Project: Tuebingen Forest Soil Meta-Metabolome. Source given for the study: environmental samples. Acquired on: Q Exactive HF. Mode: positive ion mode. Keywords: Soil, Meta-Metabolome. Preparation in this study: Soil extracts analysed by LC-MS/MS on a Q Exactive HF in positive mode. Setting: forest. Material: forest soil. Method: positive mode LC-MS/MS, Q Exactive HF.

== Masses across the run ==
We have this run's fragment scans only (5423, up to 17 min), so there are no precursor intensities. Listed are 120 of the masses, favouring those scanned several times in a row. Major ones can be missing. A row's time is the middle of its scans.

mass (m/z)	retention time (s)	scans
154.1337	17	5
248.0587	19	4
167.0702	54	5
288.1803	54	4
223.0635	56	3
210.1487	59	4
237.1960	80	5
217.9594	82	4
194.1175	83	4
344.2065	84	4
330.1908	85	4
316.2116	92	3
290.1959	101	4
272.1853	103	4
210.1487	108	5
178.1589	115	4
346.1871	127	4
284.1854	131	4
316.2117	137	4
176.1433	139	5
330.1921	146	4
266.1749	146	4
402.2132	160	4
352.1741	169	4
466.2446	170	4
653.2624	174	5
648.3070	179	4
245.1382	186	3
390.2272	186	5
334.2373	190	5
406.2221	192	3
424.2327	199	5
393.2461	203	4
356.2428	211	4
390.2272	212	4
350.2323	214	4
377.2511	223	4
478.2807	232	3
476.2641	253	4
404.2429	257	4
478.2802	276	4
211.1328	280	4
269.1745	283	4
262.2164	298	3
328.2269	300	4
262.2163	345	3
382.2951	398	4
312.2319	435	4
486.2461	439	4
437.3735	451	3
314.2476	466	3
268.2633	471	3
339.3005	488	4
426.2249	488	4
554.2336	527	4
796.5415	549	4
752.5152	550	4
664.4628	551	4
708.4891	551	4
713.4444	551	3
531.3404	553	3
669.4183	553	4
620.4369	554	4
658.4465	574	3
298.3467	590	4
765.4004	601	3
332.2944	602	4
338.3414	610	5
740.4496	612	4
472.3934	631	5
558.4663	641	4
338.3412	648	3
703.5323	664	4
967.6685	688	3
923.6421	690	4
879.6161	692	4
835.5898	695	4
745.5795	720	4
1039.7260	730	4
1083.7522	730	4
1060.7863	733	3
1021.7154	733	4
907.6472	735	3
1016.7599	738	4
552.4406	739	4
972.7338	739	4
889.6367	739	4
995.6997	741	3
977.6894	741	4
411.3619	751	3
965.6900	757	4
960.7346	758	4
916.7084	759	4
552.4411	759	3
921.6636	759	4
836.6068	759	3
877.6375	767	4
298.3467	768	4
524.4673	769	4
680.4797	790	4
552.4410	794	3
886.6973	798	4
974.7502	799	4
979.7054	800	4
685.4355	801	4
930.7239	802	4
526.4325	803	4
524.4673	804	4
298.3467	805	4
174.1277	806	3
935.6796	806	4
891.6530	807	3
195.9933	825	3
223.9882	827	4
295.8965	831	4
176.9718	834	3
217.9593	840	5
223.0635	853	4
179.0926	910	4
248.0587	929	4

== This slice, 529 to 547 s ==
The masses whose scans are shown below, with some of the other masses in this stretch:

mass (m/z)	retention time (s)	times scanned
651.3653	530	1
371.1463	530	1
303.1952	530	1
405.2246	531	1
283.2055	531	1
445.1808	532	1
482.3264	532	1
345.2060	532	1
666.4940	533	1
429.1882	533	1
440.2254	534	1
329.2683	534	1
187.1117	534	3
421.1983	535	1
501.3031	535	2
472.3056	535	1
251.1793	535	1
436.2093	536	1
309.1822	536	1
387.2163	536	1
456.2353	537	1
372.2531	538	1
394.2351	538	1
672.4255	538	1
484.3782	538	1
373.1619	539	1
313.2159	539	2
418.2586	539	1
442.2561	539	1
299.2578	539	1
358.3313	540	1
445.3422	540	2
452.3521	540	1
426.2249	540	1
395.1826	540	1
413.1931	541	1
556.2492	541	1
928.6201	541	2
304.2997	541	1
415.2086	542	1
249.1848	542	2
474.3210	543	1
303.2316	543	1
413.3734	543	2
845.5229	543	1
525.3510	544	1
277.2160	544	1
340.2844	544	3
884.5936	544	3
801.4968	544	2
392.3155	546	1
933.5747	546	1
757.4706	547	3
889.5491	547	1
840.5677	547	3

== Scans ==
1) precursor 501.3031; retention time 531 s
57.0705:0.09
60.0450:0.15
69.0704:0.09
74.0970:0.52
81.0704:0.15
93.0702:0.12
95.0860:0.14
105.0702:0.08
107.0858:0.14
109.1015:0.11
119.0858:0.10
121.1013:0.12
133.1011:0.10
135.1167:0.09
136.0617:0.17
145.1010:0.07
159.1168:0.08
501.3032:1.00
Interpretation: Small ions: 107.0858 C8H11+, 95.0860 C7H11+, 93.0702 C7H9+, 81.0704 C6H9+, 74.0970 C4H12N+.

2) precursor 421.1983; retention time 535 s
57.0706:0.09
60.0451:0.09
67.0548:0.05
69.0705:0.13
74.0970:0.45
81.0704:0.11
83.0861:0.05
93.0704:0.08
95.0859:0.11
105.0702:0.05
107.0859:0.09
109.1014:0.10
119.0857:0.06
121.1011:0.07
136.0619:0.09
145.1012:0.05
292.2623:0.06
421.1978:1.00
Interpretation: Ion formula C24H30NaO5+; adduct and structure open. Another ion of the same compound would help confirm this. Estimated probability 0.97.

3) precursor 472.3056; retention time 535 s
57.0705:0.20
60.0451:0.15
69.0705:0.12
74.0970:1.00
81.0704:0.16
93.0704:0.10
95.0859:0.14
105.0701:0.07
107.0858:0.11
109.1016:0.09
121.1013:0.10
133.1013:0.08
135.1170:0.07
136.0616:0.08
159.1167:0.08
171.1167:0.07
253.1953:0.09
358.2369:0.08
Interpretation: Fragment formulas: 81.0704 C6H9+, 74.0970 C4H12N+, 60.0451 C2H6NO+, 57.0705 C4H9+. Tentative composition C28H42NO5+. Estimated probability 0.63.
Structure candidates for C28H38O5 [M+NH4]+, most likely first: Chisocheton compound F, CC(=O)OC1CC2C(C)(C)C(=O)C=CC2(C)C2CCC3(C)C(=CCC3C3COC(=O)C3)C12C 0.13; CC(=O)OC1CC2C(C)(C)CCCC2(C)C2CCC3(C)C(=CC(=O)OC3c3ccoc3)C12C 0.06; other 0.81

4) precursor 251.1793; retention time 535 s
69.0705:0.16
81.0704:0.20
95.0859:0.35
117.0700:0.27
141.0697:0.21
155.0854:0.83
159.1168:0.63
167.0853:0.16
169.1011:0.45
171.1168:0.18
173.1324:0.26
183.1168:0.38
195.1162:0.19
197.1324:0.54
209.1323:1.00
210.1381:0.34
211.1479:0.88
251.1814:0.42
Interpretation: Mass differences fit C3H6 to 209.1323, C4H8 to 195.1162, C5H8 to 183.1168. Tentative composition C19H23+. This scan alone may not settle the call. Estimated probability 0.75.

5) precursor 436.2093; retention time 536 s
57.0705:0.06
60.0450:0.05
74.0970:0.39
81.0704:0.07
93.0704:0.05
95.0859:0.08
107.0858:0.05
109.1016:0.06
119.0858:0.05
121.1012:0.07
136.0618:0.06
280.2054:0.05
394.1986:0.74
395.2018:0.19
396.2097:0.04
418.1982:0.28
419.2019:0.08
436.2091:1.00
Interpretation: Mass differences fit C2H2O to 394.1986. Tentative composition C24H31NNaO5+. Another ion of the same compound would help confirm this. Estimated probability 0.78.

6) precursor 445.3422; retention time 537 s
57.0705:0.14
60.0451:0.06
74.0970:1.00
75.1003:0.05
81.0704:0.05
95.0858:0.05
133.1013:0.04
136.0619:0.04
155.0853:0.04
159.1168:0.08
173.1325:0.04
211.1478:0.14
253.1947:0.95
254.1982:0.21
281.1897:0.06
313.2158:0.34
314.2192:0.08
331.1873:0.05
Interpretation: Formula candidates: C27H45N2O3+ 0.74. The first would be C27H44N2O3 as [M+H]+. If C27H45N2O3+: peaks explained: 253.1947 C19H25+, 74.0970 C4H12N+.

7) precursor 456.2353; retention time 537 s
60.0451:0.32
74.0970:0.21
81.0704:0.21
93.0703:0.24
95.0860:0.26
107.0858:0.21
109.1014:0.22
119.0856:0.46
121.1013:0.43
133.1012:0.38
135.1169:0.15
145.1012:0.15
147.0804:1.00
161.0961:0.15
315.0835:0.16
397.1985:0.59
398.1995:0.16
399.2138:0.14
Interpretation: Ion formula C24H35NNaO6+; adduct and structure open. Another ion of the same compound would help confirm this. Estimated probability 0.90.

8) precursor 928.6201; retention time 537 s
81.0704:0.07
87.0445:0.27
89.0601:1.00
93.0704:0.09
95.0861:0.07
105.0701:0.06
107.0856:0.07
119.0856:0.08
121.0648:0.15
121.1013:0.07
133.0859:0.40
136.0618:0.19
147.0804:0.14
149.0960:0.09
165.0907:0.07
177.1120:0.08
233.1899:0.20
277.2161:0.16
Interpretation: Fragments: 277.2161 C18H29O2+, 233.1899 C16H25O+, 89.0601 C4H9O2+, 87.0445 C4H7O2+. Ion C46H90NO17+, likely [M+NH4]+ of C46H86O17; structure open. Estimated probability 0.73.
Structure candidates for C46H86O17 [M+NH4]+, most likely first: CC(C)(C)CC(C)(C)c1ccc(OCCOCCOCCOCCOCCOCCOCCOCCOCCOCCOCCOCCOCCOCCOCCOCCO)cc1 0.32; CCCCCCCCc1ccc(OCCOCCOCCOCCOCCOCCOCCOCCOCCOCCOCCOCCOCCOCCOCCOCCO)cc1 0.14; other 0.54

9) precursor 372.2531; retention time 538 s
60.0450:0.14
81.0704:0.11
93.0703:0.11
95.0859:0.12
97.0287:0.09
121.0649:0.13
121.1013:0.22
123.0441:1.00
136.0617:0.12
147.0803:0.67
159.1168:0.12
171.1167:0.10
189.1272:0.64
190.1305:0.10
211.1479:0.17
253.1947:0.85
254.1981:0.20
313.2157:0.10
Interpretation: Peaks explained: 253.1947 C19H25+, 147.0803 C10H11O+, 123.0441 C7H7O2+. Tentative composition C23H34NO3+. Estimated probability 0.58.
Structure candidates, most likely first: CC(=O)OC1CCC2(C)C(=CCC3C2CCC2(C)C3CC3ON=C(C)C32)C1 as [M+H]+ 0.11; CC(=O)OC1CCC2(C)C(=CCC3C2CCC2(C)C(C(C)=NO)=CCC32)C1 as [M+H]+ 0.09; Melengestrol, C=C1CC2C3C=C(C)C4=CC(=O)CCC4(C)C3CCC2(C)C1(O)C(C)=O as [M+NH4]+ 0.03; other 0.77

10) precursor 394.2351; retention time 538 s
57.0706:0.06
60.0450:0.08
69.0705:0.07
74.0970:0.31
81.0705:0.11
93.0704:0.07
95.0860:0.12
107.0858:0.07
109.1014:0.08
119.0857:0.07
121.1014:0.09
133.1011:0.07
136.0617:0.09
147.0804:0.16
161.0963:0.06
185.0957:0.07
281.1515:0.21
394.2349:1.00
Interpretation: Tentative composition C23H33NNaO3+. Another ion of the same compound would help confirm this. Estimated probability 0.64.

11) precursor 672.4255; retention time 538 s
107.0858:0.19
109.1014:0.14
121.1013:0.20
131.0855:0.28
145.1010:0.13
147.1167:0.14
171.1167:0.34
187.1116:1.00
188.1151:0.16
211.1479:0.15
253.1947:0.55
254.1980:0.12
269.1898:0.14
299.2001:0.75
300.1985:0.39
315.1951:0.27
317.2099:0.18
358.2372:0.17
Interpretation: Small ions: 109.1014 C8H13+, 107.0858 C8H11+.

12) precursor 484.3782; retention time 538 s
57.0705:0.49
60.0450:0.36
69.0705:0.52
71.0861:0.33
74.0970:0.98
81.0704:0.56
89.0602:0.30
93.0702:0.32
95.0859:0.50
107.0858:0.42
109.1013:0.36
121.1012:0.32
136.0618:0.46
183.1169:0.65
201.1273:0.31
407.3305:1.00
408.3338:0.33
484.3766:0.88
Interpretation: Assigned product ions: 407.3305 C29H43O+, 183.1169 C14H15+, 81.0704 C6H9+, 74.0970 C4H12N+. Tentative composition C31H50NO3+. Estimated probability 0.60.

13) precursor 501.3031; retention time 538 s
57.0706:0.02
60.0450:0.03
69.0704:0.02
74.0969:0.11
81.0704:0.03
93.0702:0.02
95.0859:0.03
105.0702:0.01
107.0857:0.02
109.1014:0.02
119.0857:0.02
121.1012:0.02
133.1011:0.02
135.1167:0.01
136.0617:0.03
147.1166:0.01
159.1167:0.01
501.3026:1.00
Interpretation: Small ions: 107.0857 C8H11+, 95.0859 C7H11+, 93.0702 C7H9+, 81.0704 C6H9+, 74.0969 C4H12N+.

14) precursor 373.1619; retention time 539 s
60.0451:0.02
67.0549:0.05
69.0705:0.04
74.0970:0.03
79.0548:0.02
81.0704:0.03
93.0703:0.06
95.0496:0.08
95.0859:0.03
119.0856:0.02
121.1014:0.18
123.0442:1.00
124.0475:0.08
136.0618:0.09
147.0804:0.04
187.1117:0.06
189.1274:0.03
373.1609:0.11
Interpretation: Tentative composition C19H26NaO6+. The call may need more than this one scan. Estimated probability 0.56.

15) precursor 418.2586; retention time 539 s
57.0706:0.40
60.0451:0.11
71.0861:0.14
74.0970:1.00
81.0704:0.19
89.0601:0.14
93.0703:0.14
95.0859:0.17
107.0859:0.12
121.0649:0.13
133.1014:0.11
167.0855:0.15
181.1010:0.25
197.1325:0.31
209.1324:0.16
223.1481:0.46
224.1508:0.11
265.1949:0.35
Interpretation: Fragment formulas: 223.1481 C17H19+, 57.0706 C4H9+. Ion formula C24H36NO5+; adduct and structure open. Estimated probability 0.99.

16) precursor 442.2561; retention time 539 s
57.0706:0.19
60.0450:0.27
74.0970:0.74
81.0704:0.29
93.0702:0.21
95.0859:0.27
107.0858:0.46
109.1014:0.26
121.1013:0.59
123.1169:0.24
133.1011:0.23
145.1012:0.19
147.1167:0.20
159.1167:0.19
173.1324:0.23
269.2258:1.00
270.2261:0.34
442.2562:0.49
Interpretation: Tentative composition C24H37NNaO5+. Another ion of the same compound would help confirm this. Estimated probability 0.84.

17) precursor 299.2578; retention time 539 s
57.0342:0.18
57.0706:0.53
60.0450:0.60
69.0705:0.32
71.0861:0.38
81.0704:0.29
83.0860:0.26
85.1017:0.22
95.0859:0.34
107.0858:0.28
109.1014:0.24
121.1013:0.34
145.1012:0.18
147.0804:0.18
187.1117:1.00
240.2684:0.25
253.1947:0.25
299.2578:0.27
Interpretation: Fragments: 95.0859 C7H11+, 71.0861 C5H11+, 69.0705 C5H9+, 57.0706 C4H9+. Ion formula C18H35O3+; adduct and structure open. Estimated probability 1.00.

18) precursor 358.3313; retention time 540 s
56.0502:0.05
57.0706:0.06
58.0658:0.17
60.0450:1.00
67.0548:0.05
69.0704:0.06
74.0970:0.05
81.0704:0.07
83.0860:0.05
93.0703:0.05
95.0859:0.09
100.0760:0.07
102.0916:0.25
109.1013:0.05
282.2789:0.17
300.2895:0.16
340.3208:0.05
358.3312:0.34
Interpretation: Assigned product ions: 300.2895 C18H38NO2+, 282.2789 C18H36NO+, 102.0916 C5H12NO+, 95.0859 C7H11+, 60.0450 C2H6NO+, 58.0658 C3H8N+. Ion C21H44NO3+, likely [M+H]+ of C21H43NO3; structure open. Estimated probability 0.82.

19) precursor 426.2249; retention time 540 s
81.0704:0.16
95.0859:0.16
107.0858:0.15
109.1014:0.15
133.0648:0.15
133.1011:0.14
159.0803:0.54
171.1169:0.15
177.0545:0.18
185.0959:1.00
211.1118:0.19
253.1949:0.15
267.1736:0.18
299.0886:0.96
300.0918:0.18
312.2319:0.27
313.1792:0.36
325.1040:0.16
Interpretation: Small ions: 159.0803 C11H11O+, 109.1014 C8H13+, 107.0858 C8H11+, 95.0859 C7H11+, 81.0704 C6H9+.

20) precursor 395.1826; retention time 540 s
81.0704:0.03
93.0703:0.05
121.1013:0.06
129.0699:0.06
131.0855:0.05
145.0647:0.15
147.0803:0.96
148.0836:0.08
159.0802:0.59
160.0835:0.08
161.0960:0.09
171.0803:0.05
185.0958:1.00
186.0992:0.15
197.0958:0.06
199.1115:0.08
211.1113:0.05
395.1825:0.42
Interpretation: Fragment formulas: 185.0958 C13H13O+, 159.0802 C11H11O+, 147.0803 C10H11O+, 145.0647 C10H9O+. Ion C22H28NaO5+, likely [M+Na]+ of C22H28O5; structure open. Estimated probability 0.80.

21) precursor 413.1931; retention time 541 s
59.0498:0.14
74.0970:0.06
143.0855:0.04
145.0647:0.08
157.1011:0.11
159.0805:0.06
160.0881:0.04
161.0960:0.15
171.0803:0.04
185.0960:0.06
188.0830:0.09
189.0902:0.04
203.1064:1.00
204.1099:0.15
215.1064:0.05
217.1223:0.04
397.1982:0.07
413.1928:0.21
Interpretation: Assigned product ions: 203.1064 C13H15O2+, 185.0960 C13H13O+, 161.0960 C11H13O+, 159.0805 C11H11O+, 145.0647 C10H9O+, 59.0498 C3H7O+. Ion C22H30NaO6+, likely [M+Na]+ of C22H30O6; structure open. Estimated probability 0.81.

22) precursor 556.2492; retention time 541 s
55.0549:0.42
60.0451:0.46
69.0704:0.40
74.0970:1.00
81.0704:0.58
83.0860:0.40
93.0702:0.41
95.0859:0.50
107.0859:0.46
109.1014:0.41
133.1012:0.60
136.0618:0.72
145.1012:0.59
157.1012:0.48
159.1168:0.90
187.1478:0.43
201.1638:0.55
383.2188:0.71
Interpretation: Small ions: 107.0859 C8H11+, 95.0859 C7H11+, 93.0702 C7H9+, 81.0704 C6H9+, 74.0970 C4H12N+.

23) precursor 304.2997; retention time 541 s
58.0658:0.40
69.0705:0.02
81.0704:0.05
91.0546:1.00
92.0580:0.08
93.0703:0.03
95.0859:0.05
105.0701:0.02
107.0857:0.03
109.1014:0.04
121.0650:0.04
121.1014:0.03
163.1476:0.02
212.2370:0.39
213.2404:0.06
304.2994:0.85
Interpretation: Peaks explained: 91.0546 C7H7+, 58.0658 C3H8N+. [M]+ of C21H38N: Benzododecinium, CCCCCCCCCCCC[N+](C)(C)Cc1ccccc1, or an isomer much like it. Estimated probability 0.93. Likely class: Benzene and substituted derivatives.

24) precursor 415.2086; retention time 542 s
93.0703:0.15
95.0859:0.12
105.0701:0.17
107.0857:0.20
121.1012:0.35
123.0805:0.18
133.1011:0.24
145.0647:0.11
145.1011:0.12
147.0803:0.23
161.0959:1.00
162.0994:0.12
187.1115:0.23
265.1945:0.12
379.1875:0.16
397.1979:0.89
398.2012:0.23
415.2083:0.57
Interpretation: Mass differences fit H2O to 397.1979, 2 H2O to 379.1875. Peaks explained: 397.1979 C22H30NaO5+, 187.1115 C13H15O+, 161.0959 C11H13O+, 147.0803 C10H11O+. Ion C22H32NaO6+, likely [M+Na]+ of C22H32O6; structure open. Estimated probability 0.77.

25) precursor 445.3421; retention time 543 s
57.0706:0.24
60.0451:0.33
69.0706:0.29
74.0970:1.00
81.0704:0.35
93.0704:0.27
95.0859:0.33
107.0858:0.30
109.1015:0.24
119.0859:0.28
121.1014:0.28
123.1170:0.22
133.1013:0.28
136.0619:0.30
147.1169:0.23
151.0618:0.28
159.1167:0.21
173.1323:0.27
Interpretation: Small ions: 151.0618 C6H7N4O+, 119.0859 C9H11+, 107.0858 C8H11+, 95.0859 C7H11+, 81.0704 C6H9+.

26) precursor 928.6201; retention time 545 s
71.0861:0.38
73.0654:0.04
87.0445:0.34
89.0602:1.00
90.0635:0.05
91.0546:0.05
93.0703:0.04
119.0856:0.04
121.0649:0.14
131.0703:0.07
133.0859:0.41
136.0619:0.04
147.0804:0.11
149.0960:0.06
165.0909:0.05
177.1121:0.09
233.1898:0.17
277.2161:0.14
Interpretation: Peaks explained: 89.0602 C4H9O2+, 71.0861 C5H11+. Ion C46H90NO17+, likely [M+NH4]+ of C46H86O17; structure open. Estimated probability 0.75.
Structure candidates for C46H86O17 [M+NH4]+, most likely first: CC(C)(C)CC(C)(C)c1ccc(OCCOCCOCCOCCOCCOCCOCCOCCOCCOCCOCCOCCOCCOCCOCCOCCO)cc1 0.32; CCCCCCCCc1ccc(OCCOCCOCCOCCOCCOCCOCCOCCOCCOCCOCCOCCOCCOCCOCCOCCO)cc1 0.14; other 0.54

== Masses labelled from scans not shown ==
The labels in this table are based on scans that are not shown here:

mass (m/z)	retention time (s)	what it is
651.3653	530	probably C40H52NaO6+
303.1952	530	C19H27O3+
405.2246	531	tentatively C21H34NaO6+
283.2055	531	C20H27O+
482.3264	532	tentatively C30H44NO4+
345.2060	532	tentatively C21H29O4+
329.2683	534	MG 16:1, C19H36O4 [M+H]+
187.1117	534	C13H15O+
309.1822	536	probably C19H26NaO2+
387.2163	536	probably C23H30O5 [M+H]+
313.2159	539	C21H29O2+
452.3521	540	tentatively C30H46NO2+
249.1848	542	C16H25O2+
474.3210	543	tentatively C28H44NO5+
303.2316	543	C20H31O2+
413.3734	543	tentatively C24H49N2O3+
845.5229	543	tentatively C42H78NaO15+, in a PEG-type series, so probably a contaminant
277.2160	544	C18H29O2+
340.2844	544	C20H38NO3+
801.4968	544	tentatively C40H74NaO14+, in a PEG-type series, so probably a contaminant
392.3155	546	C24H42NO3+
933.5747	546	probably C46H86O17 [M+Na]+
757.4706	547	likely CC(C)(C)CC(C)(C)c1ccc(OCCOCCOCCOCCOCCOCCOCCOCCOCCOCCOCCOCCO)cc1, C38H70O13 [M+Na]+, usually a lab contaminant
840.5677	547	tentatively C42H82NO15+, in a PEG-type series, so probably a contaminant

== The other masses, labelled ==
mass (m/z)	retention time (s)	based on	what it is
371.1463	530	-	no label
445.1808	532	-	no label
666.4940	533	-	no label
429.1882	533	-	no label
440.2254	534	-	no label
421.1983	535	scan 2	probably C24H30NaO5+
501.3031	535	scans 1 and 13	no label
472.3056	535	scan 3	tentatively C28H42NO5+
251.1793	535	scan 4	tentatively C19H23+
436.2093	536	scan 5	tentatively C24H31NNaO5+
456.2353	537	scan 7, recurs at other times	probably C24H35NNaO6+ (perhaps background, or a peak's tail)
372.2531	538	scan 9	tentatively C23H34NO3+
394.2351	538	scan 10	tentatively C23H33NNaO3+
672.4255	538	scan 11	no label
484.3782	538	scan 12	tentatively C31H50NO3+
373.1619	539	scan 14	tentatively C19H26NaO6+
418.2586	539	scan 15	C24H36NO5+
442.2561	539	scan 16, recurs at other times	tentatively C24H37NNaO5+ (perhaps background, or a peak's tail)
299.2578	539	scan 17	C18H35O3+
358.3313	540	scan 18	probably C21H43NO3 [M+H]+
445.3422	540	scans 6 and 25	no label
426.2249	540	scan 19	no label
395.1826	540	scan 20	probably C22H28O5 [M+Na]+
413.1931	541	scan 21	probably C22H30O6 [M+Na]+
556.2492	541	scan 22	no label
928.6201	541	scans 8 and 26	probably C46H86O17 [M+NH4]+, in a PEG-type series, so probably a contaminant
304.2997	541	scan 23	Benzododecinium or an isomer, C21H38N [M]+, usually a lab contaminant
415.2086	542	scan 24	probably C22H32O6 [M+Na]+
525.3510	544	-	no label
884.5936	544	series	probably a PEG-type polymer or detergent, one of a series with steps of C2H4O
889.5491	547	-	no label